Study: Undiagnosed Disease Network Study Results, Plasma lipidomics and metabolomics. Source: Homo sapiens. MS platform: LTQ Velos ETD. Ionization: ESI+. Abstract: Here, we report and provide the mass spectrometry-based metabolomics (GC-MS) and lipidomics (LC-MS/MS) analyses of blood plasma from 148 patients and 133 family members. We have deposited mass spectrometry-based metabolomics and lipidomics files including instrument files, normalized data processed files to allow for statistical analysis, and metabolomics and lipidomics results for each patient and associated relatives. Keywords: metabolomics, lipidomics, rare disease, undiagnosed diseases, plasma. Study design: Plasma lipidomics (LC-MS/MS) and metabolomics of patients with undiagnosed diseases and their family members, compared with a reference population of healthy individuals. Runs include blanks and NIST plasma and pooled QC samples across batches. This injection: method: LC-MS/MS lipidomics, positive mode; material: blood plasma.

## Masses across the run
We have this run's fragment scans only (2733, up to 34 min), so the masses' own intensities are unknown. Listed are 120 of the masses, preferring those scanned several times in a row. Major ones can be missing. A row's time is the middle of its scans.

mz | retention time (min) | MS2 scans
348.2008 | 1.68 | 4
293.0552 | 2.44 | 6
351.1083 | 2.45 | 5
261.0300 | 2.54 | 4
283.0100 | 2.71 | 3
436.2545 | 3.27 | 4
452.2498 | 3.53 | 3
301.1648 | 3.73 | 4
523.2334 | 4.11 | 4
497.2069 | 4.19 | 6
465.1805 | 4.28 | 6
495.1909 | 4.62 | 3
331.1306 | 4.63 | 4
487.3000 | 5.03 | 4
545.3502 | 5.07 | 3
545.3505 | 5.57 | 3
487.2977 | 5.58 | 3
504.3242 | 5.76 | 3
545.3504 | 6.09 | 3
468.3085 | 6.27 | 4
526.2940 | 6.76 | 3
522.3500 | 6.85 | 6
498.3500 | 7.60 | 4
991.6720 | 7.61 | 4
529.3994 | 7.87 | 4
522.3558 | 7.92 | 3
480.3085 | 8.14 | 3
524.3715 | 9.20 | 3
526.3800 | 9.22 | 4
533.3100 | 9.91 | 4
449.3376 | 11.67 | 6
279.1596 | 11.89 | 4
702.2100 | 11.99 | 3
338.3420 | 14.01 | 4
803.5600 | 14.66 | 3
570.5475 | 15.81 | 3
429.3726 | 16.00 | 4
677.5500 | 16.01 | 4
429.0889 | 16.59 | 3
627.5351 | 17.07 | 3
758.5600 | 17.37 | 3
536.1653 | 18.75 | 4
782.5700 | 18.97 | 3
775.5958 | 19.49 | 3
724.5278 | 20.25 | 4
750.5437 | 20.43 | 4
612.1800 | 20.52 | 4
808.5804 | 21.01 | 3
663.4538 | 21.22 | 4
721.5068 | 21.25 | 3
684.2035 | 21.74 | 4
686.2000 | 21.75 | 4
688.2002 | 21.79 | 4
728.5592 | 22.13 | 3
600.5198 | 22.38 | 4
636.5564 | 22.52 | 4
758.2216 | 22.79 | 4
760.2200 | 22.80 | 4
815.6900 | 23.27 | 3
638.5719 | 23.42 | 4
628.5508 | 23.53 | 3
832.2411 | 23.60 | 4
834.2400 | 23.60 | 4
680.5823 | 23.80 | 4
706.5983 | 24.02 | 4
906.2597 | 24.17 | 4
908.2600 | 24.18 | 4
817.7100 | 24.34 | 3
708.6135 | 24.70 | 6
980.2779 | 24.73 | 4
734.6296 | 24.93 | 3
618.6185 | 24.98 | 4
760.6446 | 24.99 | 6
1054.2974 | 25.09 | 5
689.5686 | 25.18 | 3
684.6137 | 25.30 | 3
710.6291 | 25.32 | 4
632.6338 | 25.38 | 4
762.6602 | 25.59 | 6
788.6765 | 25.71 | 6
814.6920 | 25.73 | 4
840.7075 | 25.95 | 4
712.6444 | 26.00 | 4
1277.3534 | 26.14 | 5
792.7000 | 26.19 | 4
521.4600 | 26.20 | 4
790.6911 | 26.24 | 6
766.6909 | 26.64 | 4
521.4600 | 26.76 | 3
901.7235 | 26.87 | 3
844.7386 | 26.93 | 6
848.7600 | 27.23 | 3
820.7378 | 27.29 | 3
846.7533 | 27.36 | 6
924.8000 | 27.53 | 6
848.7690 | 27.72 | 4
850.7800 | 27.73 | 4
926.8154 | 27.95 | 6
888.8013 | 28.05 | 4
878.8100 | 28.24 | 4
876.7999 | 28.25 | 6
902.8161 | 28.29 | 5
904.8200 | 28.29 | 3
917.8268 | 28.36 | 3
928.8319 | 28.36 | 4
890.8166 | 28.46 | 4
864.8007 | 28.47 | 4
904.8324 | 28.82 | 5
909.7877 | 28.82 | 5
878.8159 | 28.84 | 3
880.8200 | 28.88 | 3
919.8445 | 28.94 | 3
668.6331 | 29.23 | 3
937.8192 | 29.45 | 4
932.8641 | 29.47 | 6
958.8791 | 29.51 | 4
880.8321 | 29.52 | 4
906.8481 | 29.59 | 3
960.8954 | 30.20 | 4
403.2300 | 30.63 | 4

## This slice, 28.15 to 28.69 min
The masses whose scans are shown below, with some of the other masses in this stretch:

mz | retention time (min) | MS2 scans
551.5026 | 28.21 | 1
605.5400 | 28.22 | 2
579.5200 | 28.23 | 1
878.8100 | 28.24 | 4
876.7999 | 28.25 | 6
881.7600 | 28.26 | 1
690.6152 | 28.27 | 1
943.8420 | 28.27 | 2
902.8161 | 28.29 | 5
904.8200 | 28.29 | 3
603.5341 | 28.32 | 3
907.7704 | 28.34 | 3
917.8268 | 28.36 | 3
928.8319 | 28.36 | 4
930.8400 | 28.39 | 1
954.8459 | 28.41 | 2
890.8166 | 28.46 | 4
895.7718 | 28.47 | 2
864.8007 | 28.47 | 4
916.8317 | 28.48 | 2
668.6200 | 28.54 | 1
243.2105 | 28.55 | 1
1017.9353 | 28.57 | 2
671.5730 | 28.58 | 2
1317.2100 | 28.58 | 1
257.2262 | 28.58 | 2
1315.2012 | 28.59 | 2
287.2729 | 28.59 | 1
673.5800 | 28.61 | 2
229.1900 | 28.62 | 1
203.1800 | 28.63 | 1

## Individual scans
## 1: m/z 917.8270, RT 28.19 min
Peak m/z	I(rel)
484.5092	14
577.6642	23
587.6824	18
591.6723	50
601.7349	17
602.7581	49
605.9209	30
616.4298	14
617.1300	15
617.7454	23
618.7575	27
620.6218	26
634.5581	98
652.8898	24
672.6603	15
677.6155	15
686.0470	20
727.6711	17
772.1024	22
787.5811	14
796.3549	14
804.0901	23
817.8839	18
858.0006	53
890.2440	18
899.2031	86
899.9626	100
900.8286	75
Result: Best ion formula, uncertain: C57H109N2O6+. This scan alone may not settle the call.

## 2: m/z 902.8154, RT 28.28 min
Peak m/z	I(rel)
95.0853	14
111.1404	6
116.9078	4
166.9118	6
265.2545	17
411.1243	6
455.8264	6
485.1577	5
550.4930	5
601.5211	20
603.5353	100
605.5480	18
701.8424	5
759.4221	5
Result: [M+NH4]+ of TG 54:3, C57H104O6 (rule-based lipid annotation).

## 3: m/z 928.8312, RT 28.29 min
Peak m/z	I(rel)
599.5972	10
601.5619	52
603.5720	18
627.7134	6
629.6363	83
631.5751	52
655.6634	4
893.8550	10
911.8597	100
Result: Fragment formulas: 603.5720 C40H75O3+, 599.5972 C38H79O4+. Ion formula C59H110NO6+; adduct and structure open.

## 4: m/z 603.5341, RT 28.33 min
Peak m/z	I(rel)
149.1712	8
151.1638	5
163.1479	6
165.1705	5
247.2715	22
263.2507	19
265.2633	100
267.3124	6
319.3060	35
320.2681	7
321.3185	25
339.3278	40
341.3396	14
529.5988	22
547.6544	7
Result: Best ion formula, uncertain: C39H71O4+.

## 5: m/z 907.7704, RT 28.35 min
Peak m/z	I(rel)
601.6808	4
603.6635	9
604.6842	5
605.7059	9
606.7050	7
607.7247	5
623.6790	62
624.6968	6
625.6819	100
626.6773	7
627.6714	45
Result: Comes out with scan 2, and together they fit one molecule, C57H104O6, as [M+NH4]+ there and [M+Na]+ here. So this ion is probably C57H104NaO6+.

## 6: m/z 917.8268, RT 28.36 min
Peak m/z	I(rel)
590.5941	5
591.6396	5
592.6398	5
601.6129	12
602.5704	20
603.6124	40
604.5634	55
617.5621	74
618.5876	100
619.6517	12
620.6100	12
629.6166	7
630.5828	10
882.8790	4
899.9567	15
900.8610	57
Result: Best ion formula, uncertain: C57H109N2O6+. This ion alone may not settle the call.

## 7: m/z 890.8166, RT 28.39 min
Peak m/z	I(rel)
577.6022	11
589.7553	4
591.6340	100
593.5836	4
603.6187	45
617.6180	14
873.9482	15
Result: Ion formula C56H108NO6+; adduct and structure open. This scan alone may not settle the call.

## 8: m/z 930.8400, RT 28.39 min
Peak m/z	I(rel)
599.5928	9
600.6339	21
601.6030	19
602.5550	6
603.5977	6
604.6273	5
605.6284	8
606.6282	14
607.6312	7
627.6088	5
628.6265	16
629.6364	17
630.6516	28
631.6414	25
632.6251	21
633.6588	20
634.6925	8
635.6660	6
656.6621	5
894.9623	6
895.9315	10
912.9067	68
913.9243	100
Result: Ion formula C59H110NO6+; adduct and structure open. What was isolated is the M+2 isotope of that ion.

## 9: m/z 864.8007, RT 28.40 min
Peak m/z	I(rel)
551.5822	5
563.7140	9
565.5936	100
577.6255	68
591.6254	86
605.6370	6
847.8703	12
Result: Ion formula C54H106NO6+; adduct and structure open. This scan alone may not settle the call.

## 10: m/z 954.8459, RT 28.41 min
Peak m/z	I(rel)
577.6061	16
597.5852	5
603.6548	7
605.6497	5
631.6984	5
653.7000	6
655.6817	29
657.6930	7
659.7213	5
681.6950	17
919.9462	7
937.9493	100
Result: Best ion formula, uncertain: C61H112NO6+. Much of the strong signal is not assigned to this ion.

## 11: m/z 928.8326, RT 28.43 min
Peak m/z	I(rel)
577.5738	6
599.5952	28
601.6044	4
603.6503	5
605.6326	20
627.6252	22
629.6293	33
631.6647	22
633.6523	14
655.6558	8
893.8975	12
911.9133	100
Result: Fragments: 633.6523 C43H85O2+, 599.5952 C38H79O4+, 577.5738 C42H73+. Best ion formula, uncertain: C59H110NO6+.

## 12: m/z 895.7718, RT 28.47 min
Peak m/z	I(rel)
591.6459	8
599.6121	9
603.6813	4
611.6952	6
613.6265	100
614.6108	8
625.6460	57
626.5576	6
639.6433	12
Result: Ion C56H104NaO6+, likely [M+Na]+ of C56H104O6; structure open. Class: Glycerolipids. This scan alone may not settle the call.

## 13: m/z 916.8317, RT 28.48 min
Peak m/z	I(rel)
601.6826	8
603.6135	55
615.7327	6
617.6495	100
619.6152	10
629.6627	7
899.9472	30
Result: Ion formula C58H110NO6+; adduct and structure open. Class: Glycerolipids. This scan alone may not settle the call.

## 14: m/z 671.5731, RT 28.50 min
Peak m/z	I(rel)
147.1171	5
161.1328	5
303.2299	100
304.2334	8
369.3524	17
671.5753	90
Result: Fragments: 369.3524 C27H45+, 303.2299 C18H32NaO2+. Tentatively the lipid CE 18:2 (C45H76O2, [M+Na]+).

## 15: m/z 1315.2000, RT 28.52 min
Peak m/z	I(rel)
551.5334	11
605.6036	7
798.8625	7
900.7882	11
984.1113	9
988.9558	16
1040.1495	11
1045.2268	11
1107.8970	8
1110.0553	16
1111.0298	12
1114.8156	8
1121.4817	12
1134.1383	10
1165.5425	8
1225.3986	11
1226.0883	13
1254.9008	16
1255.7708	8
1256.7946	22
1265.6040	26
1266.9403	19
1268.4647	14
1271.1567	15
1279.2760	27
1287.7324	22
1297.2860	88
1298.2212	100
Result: Ion formula C90H156NO4+; adduct and structure open. This ion alone may not settle the call.

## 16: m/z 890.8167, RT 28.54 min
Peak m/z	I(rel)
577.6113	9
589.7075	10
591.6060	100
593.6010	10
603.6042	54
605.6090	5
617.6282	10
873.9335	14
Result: Appears at about the same time as scan 12, and the two masses fit one molecule, C56H104O6, as [M+Na]+ there and [M+NH4]+ here. The ion is then C56H108NO6+.

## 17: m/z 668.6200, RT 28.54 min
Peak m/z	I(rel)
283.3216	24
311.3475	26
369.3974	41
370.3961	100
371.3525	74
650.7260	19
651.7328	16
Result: Best ion formula, uncertain: C41H82NO5+. This scan alone may not settle the call.

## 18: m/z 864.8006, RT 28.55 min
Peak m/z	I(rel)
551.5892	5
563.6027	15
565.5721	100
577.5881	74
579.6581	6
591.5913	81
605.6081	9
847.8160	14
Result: Ion formula C54H106NO6+; adduct and structure open. This scan alone may not settle the call.

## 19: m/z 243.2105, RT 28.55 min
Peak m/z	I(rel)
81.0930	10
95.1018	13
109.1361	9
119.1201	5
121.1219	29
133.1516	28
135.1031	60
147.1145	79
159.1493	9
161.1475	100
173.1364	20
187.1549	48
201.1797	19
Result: Ion formula C18H27+; adduct and structure open. This scan alone may not settle the call. Much of the strong signal is not assigned to this ion.

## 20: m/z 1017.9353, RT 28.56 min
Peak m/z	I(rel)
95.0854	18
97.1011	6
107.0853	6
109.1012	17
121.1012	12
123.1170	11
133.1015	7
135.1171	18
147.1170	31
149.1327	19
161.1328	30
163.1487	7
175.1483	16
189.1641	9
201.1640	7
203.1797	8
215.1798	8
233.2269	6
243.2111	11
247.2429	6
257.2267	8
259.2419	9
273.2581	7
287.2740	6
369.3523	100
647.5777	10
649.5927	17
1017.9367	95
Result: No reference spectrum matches. No confident formula. Low-mass fragments fit 161.1328 C12H17+, 149.1327 C11H17+, 147.1170 C11H15+, 135.1171 C10H15+, 95.0854 C7H11+.

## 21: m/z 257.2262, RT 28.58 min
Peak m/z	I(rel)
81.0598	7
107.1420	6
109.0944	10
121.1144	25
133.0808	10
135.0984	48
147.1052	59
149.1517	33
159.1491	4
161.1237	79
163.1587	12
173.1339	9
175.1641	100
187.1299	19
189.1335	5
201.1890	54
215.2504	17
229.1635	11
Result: Ion formula C19H29+; adduct and structure open. This scan alone may not settle the call. Much of the strong signal is not assigned to this ion.

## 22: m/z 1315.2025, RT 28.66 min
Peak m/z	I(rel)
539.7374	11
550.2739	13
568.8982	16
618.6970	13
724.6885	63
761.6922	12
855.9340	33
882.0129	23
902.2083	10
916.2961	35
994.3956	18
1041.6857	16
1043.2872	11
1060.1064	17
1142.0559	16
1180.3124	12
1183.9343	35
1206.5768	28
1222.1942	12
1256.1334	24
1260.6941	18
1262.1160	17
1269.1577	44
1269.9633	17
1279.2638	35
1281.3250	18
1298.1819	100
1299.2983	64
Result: Ion formula C90H156NO4+; adduct and structure open. This ion alone may not settle the call.

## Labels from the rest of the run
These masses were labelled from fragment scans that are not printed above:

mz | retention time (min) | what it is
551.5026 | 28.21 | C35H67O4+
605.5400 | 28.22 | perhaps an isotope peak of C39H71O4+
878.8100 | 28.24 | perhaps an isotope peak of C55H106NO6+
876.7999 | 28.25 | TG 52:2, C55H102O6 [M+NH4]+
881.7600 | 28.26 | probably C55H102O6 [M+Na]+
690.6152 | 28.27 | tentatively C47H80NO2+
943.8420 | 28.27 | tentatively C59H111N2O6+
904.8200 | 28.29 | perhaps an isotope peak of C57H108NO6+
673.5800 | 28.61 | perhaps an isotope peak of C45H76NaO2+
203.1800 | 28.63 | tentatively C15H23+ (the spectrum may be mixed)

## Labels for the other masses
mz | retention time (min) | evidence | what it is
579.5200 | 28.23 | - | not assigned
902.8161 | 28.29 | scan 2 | TG 54:3, C57H104O6 [M+NH4]+
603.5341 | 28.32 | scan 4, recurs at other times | tentatively C39H71O4+ (perhaps background, or a peak's tail)
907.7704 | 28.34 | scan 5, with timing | probably [M+Na]+ of the molecule that gives 902.8161 (TG 54:3)
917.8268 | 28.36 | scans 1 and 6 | tentatively C57H109N2O6+
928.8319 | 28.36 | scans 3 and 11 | probably C59H110NO6+
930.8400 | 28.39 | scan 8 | perhaps an isotope peak of C59H110NO6+
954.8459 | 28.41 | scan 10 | tentatively C61H112NO6+ (the spectrum may be mixed)
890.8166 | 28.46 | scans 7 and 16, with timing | probably [M+NH4]+ of the molecule that gives 895.7718 (C56H104O6)
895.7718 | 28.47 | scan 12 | probably C56H104O6 [M+Na]+
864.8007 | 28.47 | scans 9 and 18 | probably C54H106NO6+
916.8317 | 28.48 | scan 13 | probably C58H110NO6+
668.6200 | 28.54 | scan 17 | tentatively C41H82NO5+
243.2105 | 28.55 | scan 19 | probably C18H27+ (the spectrum may be mixed)
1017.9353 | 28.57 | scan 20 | not assigned
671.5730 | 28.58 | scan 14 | tentatively CE 18:2, C45H76O2 [M+Na]+
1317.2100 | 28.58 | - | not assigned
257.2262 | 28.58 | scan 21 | probably C19H29+ (the spectrum may be mixed)
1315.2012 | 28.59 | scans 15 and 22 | probably C90H156NO4+
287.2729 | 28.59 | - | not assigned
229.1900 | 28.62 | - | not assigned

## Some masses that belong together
- At 28.29 min, 2 masses probably come from one molecule, TG 54:3 (C57H104O6): 902.8161 [M+NH4]+ and 907.7704 [M+Na]+.
- At 28.47 min, 2 masses probably come from one molecule, C56H104O6: 895.7718 [M+Na]+ and 890.8166 [M+NH4]+.